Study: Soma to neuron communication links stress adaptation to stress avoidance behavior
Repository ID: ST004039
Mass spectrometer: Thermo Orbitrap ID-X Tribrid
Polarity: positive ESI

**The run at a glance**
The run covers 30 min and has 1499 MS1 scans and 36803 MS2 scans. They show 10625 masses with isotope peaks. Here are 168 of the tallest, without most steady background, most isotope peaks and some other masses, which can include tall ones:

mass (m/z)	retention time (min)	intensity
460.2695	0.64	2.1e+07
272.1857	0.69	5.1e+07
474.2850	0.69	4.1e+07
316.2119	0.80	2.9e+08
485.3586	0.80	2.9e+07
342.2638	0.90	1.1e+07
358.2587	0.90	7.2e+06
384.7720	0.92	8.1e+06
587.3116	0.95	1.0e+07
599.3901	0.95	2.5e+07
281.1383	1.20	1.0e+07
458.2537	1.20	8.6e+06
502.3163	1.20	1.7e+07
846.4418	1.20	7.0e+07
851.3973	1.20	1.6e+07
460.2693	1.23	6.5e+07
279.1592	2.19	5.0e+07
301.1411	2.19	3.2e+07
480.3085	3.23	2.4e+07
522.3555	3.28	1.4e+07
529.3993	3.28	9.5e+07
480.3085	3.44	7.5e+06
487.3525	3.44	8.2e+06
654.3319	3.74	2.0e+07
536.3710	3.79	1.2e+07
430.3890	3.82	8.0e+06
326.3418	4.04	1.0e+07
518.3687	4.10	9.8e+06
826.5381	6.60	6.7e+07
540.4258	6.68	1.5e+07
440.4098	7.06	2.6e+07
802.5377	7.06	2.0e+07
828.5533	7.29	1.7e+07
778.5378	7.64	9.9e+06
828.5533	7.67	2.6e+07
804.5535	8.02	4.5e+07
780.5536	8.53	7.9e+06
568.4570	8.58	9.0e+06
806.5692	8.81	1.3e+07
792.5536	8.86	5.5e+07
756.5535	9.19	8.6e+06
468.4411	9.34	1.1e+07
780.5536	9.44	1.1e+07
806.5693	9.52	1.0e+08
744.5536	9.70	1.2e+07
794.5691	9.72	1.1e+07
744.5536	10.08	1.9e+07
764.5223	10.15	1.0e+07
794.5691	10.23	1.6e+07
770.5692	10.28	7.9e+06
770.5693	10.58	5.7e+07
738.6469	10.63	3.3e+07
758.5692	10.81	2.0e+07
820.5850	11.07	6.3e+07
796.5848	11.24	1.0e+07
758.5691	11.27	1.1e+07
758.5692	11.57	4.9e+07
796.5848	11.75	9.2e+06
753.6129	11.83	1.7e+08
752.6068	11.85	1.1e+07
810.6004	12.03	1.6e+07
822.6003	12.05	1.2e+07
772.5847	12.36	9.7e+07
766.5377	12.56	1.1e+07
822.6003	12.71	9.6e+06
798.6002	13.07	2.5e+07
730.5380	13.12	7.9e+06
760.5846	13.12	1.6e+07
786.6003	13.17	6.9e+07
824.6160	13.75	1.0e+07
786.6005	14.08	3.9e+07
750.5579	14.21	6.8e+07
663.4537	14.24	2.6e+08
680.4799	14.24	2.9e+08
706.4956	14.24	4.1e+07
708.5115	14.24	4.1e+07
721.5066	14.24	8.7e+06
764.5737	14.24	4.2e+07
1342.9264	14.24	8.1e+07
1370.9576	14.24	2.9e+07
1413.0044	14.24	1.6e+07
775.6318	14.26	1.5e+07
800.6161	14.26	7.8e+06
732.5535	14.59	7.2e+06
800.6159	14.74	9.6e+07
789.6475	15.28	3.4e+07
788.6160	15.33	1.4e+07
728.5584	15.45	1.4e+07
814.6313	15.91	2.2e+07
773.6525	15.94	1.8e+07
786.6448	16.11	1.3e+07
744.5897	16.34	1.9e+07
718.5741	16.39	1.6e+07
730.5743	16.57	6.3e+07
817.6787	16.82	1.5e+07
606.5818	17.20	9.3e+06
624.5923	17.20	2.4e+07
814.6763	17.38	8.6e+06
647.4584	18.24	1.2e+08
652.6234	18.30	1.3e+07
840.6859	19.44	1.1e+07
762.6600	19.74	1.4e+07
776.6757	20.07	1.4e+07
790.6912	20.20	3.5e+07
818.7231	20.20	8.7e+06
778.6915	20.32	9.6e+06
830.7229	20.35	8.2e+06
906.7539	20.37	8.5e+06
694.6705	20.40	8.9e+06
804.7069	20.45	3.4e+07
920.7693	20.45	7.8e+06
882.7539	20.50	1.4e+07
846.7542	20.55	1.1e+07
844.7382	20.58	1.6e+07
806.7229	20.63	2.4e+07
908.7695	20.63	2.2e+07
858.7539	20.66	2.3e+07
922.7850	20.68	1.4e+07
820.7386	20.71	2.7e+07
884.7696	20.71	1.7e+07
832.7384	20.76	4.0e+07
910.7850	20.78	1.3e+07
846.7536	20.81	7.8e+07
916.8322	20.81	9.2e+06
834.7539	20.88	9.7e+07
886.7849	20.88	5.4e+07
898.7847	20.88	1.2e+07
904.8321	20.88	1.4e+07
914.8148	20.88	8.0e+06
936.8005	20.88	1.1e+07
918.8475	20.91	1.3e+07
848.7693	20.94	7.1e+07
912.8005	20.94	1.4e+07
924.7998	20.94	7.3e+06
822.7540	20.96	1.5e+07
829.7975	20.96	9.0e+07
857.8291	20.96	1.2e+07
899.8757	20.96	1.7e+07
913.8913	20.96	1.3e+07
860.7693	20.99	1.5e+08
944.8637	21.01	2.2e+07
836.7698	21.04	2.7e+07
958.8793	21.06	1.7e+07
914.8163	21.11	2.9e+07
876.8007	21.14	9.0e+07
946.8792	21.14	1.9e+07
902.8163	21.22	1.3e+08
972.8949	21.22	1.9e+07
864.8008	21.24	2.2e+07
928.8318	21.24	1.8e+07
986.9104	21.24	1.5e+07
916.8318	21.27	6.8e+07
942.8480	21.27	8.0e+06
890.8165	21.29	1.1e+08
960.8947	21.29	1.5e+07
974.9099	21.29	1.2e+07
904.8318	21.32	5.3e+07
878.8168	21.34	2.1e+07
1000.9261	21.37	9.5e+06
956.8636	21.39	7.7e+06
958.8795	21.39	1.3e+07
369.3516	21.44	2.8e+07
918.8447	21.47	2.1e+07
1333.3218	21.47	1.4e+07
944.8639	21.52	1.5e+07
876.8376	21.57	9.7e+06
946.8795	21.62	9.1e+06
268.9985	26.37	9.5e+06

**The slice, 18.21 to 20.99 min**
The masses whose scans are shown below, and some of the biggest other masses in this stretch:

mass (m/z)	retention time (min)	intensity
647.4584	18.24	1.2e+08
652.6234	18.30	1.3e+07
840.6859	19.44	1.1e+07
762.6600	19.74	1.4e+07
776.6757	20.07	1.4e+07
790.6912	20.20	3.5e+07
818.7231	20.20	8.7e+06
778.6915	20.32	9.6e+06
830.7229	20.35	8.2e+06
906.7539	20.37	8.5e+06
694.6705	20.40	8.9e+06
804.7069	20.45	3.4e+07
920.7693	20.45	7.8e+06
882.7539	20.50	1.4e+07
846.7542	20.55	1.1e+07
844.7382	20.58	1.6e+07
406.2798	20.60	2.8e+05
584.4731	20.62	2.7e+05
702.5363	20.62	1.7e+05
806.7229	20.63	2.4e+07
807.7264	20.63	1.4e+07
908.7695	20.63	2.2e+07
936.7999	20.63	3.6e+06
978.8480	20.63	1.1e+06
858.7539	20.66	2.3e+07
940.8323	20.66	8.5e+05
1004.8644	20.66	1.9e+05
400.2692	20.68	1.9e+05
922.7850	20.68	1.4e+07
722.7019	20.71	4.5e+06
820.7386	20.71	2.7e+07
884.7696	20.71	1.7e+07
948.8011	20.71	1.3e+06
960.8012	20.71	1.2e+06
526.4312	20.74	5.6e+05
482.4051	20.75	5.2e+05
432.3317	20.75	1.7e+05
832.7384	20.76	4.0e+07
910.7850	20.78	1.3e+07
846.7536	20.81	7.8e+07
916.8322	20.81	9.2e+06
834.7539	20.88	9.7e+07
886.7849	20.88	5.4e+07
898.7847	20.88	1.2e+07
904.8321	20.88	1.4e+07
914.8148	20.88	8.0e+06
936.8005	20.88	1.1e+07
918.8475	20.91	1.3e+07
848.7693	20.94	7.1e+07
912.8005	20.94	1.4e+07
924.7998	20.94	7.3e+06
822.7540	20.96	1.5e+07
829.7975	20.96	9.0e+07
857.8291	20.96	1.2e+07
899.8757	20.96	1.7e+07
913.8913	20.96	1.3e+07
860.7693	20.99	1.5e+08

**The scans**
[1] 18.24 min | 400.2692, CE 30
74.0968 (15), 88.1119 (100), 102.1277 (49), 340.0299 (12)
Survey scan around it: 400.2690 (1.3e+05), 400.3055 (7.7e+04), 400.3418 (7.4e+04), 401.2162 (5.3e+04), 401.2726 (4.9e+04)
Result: Tentative composition C21H38NO6+. This ion alone may not settle the call. The spectrum may be mixed.
Peak formulas, by exact mass: m/z 74.0968 C4H12N+; m/z 88.1119 C5H14N+; m/z 102.1277 C6H16N+

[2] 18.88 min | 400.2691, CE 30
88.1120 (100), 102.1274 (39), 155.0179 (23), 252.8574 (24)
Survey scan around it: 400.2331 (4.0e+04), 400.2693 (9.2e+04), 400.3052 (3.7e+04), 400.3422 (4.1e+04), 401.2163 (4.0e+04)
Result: Tentative composition C21H38NO6+. This ion alone may not settle the call. The spectrum may be mixed.
Peak formulas, by exact mass: m/z 88.1120 C5H14N+; m/z 102.1274 C6H16N+

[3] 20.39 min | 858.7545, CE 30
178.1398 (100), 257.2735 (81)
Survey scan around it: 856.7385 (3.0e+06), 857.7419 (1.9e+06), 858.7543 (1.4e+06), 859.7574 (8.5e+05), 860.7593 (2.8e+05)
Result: Ion formula C54H100NO6+; adduct and structure open. This scan alone may not settle the call. Some main peaks are unassigned, so the spectrum may be mixed.

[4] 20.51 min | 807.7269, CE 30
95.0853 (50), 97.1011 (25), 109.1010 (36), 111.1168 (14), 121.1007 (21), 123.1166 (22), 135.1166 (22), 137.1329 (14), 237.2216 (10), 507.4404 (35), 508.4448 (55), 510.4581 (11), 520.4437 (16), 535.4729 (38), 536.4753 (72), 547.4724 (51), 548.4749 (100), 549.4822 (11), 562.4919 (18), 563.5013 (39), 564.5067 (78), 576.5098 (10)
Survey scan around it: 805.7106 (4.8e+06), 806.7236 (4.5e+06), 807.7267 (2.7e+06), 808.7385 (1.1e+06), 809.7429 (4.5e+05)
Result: Ion formula C50H96NO6+; adduct and structure open. What was isolated is the M+1 isotope of that ion.

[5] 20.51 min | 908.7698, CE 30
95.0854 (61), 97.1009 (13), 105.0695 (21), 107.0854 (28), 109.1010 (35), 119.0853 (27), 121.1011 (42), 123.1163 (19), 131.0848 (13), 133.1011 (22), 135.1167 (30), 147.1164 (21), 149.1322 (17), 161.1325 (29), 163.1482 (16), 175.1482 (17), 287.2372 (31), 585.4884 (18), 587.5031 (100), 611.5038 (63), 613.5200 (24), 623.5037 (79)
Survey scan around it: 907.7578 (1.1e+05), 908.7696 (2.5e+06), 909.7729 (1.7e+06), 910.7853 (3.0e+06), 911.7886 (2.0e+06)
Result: Level 3: TG 55:7 | C58H98O6 | [M+NH4]+.
Peak formulas, by exact mass: m/z 95.0854 C7H11+; m/z 97.1009 C7H13+; m/z 105.0695 C8H9+; m/z 107.0854 C8H11+; m/z 109.1010 C8H13+; m/z 119.0853 C9H11+; m/z 121.1011 C9H13+; m/z 123.1163 C9H15+; m/z 131.0848 C10H11+; m/z 133.1011 C10H13+; m/z 135.1167 C10H15+; m/z 147.1164 C11H15+; m/z 149.1322 C11H17+; m/z 161.1325 C12H17+; m/z 163.1482 C12H19+; m/z 175.1482 C13H19+; m/z 287.2372 C20H31O+; m/z 585.4884 C38H65O4+; m/z 587.5031 C38H67O4+; m/z 611.5038 C40H67O4+; m/z 623.5037 C41H67O4+

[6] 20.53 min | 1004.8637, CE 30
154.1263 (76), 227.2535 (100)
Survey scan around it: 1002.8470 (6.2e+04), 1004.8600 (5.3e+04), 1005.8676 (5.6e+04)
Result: Tentative composition C65H114NO6+. This scan alone may not settle the call. Some main peaks are unassigned, so the spectrum may be mixed.

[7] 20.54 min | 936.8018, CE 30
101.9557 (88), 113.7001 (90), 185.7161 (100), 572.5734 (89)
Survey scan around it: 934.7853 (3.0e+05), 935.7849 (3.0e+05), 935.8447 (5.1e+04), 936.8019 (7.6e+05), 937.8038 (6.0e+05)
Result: Ion formula C60H106NO6+; adduct and structure open. This scan alone may not settle the call. Some main peaks are unassigned, so the spectrum may be mixed.

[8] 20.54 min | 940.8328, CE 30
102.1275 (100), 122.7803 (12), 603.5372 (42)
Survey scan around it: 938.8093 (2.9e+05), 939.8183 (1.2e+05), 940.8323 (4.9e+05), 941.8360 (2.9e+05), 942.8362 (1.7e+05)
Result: Tentative composition C60H110NO6+.

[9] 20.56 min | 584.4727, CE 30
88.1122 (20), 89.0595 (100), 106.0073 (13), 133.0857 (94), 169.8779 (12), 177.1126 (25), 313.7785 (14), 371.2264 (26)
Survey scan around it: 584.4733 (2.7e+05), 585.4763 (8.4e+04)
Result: [M+NH4]+ of C30H62O9; a weak lead is CCCCCCCCCCCCCCOCCOCCOCCOCCOCCOCCOCCOCCO or something close to it. Likely class: Organooxygen compounds.
Peak formulas, by exact mass: m/z 89.0595 C4H9O2+; m/z 133.0857 C6H13O3+; m/z 177.1126 C8H17O4+; m/z 371.2264 C16H35O9+

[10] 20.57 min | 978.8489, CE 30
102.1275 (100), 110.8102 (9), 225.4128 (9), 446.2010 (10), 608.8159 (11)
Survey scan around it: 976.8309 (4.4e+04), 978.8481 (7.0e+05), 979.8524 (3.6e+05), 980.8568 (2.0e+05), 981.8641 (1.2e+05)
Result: Tentative composition C63H112NO6+.

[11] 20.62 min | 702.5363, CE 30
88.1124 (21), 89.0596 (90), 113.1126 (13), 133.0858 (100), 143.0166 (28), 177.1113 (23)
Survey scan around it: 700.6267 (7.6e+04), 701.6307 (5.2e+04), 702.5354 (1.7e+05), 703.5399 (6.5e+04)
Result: Ion formula C35H76NO12+; adduct and structure open. Likely class: Organooxygen compounds.
Peak formulas, by exact mass: m/z 89.0596 C4H9O2+; m/z 133.0858 C6H13O3+; m/z 177.1113 C8H17O4+

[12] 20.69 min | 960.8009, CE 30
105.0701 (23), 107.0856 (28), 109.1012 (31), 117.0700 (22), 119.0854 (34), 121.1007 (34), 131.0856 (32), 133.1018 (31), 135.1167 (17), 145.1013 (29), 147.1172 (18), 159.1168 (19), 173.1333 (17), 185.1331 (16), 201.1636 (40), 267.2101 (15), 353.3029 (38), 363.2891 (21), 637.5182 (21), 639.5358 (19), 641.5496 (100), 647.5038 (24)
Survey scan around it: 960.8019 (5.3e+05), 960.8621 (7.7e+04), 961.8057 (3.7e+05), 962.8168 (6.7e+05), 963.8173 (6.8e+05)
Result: Lipid: TG 59:9 (C62H102O6, [M+NH4]+).
Peak formulas, by exact mass: m/z 105.0701 C8H9+; m/z 107.0856 C8H11+; m/z 109.1012 C8H13+; m/z 117.0700 C9H9+; m/z 119.0854 C9H11+; m/z 121.1007 C9H13+; m/z 131.0856 C10H11+; m/z 133.1018 C10H13+; m/z 135.1167 C10H15+; m/z 145.1013 C11H13+; m/z 147.1172 C11H15+; m/z 159.1168 C12H15+; m/z 185.1331 C14H17+; m/z 201.1636 C15H21+; m/z 267.2101 C20H27+; m/z 363.2891 C23H39O3+; m/z 637.5182 C42H69O4+; m/z 639.5358 C45H69NO+•; m/z 641.5496 C42H73O4+; m/z 647.5038 C43H67O4+

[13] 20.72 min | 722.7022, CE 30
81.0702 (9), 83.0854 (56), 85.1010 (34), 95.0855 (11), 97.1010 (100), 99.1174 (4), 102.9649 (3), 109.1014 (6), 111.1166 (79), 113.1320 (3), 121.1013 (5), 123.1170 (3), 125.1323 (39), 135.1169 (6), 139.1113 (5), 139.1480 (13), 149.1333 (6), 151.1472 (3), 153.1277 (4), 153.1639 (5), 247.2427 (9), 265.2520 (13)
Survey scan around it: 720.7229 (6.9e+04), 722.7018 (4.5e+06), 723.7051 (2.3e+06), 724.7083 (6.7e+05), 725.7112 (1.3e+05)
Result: Tentative composition C46H92NO4+.
Peak formulas, by exact mass: m/z 81.0702 C6H9+; m/z 83.0854 C6H11+; m/z 85.1010 C6H13+; m/z 95.0855 C7H11+; m/z 97.1010 C7H13+; m/z 109.1014 C8H13+; m/z 111.1166 C8H15+; m/z 121.1013 C9H13+; m/z 125.1323 C9H17+; m/z 135.1169 C10H15+; m/z 139.1113 C9H15O+; m/z 139.1480 C10H19+; m/z 153.1639 C11H21+; m/z 265.2520 C18H33O+

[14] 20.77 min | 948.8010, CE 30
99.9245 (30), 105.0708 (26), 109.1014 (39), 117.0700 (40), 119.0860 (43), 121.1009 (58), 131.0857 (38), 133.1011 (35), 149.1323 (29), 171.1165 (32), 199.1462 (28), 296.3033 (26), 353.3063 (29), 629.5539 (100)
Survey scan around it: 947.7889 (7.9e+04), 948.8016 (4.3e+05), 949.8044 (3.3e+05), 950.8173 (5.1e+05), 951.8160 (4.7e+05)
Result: Ion formula C61H106NO6+; adduct and structure open.
Peak formulas, by exact mass: m/z 109.1014 C8H13+; m/z 117.0700 C9H9+; m/z 119.0860 C9H11+; m/z 121.1009 C9H13+; m/z 131.0857 C10H11+; m/z 133.1011 C10H13+; m/z 149.1323 C11H17+; m/z 171.1165 C13H15+; m/z 353.3063 C25H39N+•; m/z 629.5539 C44H71NO+•

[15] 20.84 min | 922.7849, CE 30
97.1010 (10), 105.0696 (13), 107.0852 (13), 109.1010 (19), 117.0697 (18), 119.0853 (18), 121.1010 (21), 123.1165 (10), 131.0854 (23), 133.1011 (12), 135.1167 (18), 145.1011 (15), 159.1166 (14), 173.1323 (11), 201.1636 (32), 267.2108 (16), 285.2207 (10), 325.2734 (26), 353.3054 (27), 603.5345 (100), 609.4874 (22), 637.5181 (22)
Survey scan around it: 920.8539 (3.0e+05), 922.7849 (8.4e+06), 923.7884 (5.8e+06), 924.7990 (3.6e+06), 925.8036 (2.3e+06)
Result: triacylglycerol; TG 56:7; C59H100O6; [M+NH4]+.
Peak formulas, by exact mass: m/z 97.1010 C7H13+; m/z 105.0696 C8H9+; m/z 107.0852 C8H11+; m/z 109.1010 C8H13+; m/z 117.0697 C9H9+; m/z 119.0853 C9H11+; m/z 121.1010 C9H13+; m/z 123.1165 C9H15+; m/z 131.0854 C10H11+; m/z 133.1011 C10H13+; m/z 135.1167 C10H15+; m/z 145.1011 C11H13+; m/z 159.1166 C12H15+; m/z 173.1323 C13H17+; m/z 201.1636 C15H21+; m/z 267.2108 C20H27+; m/z 285.2207 C20H29O+; m/z 325.2734 C20H37O3+; m/z 353.3054 C22H41O3+; m/z 603.5345 C39H71O4+; m/z 609.4874 C40H65O4+; m/z 637.5181 C42H69O4+

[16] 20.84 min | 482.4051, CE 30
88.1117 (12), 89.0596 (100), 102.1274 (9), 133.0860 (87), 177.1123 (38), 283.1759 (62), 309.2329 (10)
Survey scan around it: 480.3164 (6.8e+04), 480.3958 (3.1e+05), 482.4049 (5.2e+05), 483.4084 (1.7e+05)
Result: C25H56NO7+; most likely C25H52O7 as [M+NH4]+. No structure assigned. Likely class: Organooxygen compounds.
Chance of each structure for C25H52O7 [M+NH4]+: CCCCCCCCCCCCCOCCOCCOCCOCCOCCOCCO: 0.28; CCCCCCCCCCCC(C)OCCOCCOCCOCCOCCOCCO (in silico): 0.06; not listed: 0.66

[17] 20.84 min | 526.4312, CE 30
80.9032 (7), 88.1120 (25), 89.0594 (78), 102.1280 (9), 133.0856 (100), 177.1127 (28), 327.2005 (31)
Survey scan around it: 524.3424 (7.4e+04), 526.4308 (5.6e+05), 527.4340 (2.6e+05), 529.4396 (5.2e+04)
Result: Ion formula C27H60NO8+; adduct and structure open. Likely class: Organooxygen compounds.
Peak formulas, by exact mass: m/z 327.2005 C14H31O8+

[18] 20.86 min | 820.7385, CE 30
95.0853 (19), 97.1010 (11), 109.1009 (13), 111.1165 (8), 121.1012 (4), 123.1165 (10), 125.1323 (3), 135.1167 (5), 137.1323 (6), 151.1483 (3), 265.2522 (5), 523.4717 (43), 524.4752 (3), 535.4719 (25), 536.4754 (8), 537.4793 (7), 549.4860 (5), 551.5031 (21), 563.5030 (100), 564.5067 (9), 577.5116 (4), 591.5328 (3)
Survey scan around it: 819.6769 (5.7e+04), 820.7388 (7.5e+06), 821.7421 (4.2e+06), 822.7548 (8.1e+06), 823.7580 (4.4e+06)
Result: Tentative composition C51H98NO6+.
Peak formulas, by exact mass: m/z 95.0853 C7H11+; m/z 97.1010 C7H13+; m/z 109.1009 C8H13+; m/z 111.1165 C8H15+; m/z 121.1012 C9H13+; m/z 123.1165 C9H15+; m/z 135.1167 C10H15+; m/z 137.1323 C10H17+; m/z 265.2522 C18H33O+; m/z 523.4717 C33H63O4+; m/z 535.4719 C34H63O4+; m/z 549.4860 C35H65O4+; m/z 551.5031 C35H67O4+; m/z 563.5030 C36H67O4+

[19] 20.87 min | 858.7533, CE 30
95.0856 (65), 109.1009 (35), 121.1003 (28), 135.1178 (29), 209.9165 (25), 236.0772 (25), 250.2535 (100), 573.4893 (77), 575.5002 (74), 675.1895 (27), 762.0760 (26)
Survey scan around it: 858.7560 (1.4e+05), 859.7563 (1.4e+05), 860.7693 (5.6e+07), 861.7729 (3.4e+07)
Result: [M+NH4]+ of TG 51:4, C54H96O6 (rule-based lipid annotation). Only the total of carbons and double bonds is known.
Peak formulas, by exact mass: m/z 95.0856 C7H11+; m/z 109.1009 C8H13+; m/z 121.1003 C9H13+; m/z 250.2535 C17H32N+

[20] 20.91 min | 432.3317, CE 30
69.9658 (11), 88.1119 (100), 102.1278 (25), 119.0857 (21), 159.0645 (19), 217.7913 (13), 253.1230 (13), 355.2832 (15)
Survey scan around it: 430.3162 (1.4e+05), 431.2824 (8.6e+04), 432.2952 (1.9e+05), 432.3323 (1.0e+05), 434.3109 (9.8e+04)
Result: Tentative composition C23H46NO6+. This ion alone may not settle the call. The spectrum may be mixed.
Peak formulas, by exact mass: m/z 88.1119 C5H14N+; m/z 102.1278 C6H16N+; m/z 119.0857 C9H11+; m/z 159.0645 C7H11O4+; m/z 355.2832 C21H39O4+ (C2H7NO2 lost)

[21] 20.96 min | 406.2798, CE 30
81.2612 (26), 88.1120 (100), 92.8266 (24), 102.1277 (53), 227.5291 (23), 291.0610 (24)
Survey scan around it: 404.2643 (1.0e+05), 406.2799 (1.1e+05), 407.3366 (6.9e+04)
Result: Tentative composition C20H40NO7+. This scan alone may not settle the call.
Peak formulas, by exact mass: m/z 88.1120 C5H14N+; m/z 102.1277 C6H16N+

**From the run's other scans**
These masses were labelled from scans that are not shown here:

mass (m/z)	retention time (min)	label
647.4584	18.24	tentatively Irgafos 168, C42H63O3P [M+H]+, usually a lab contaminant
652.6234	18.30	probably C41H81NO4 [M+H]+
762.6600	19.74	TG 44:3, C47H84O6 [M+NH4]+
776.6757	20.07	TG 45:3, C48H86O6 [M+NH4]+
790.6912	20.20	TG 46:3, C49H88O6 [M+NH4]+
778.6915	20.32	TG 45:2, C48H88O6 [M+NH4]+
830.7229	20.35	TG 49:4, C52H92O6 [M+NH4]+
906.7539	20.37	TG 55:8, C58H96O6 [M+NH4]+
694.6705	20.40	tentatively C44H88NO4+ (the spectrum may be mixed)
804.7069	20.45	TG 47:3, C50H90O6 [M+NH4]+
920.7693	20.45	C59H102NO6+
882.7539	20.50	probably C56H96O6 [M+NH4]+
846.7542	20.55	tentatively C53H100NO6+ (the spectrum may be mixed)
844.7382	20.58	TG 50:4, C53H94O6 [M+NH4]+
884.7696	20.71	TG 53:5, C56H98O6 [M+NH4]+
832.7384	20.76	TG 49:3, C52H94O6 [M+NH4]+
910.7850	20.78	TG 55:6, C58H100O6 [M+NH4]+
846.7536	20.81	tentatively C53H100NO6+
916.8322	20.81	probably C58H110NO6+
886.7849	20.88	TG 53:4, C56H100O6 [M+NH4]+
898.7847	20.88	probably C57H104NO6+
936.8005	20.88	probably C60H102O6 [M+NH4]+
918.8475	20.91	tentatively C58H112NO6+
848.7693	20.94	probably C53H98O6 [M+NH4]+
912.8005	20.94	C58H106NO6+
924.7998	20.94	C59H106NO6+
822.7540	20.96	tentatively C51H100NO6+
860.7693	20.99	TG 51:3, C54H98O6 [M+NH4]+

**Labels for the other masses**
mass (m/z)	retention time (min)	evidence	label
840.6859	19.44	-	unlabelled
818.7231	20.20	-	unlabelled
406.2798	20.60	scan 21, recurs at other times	tentatively C20H40NO7+ (perhaps background, or a peak's tail)
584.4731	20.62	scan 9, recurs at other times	tentatively CCCCCCCCCCCCCCOCCOCCOCCOCCOCCOCCOCCOCCO or an isomer, C30H62O9 [M+NH4]+, usually a lab contaminant (perhaps background, or a peak's tail)
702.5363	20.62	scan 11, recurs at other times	C35H76NO12+ (perhaps background, or a peak's tail)
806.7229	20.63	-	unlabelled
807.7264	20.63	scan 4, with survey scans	probably an isotope peak of 806.7229
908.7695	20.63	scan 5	TG 55:7, C58H98O6 [M+NH4]+
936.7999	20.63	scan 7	probably C60H106NO6+ (the spectrum may be mixed)
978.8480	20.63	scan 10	tentatively C63H112NO6+
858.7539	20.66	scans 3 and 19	TG 51:4, C54H96O6 [M+NH4]+
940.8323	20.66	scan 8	tentatively C60H110NO6+
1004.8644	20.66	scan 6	tentatively C65H114NO6+ (the spectrum may be mixed)
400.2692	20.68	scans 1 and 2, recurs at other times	tentatively C21H38NO6+ (the spectrum may be mixed) (perhaps background, or a peak's tail)
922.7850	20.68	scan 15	TG 56:7, C59H100O6 [M+NH4]+
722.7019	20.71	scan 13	tentatively C46H92NO4+
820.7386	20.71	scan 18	tentatively C51H98NO6+
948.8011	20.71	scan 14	C61H106NO6+
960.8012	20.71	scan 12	TG 59:9, C62H102O6 [M+NH4]+
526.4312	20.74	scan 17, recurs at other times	C27H60NO8+ (perhaps background, or a peak's tail)
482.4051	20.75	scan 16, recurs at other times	probably C25H52O7 [M+NH4]+ (perhaps background, or a peak's tail)
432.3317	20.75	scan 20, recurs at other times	tentatively C23H46NO6+ (the spectrum may be mixed) (perhaps background, or a peak's tail)
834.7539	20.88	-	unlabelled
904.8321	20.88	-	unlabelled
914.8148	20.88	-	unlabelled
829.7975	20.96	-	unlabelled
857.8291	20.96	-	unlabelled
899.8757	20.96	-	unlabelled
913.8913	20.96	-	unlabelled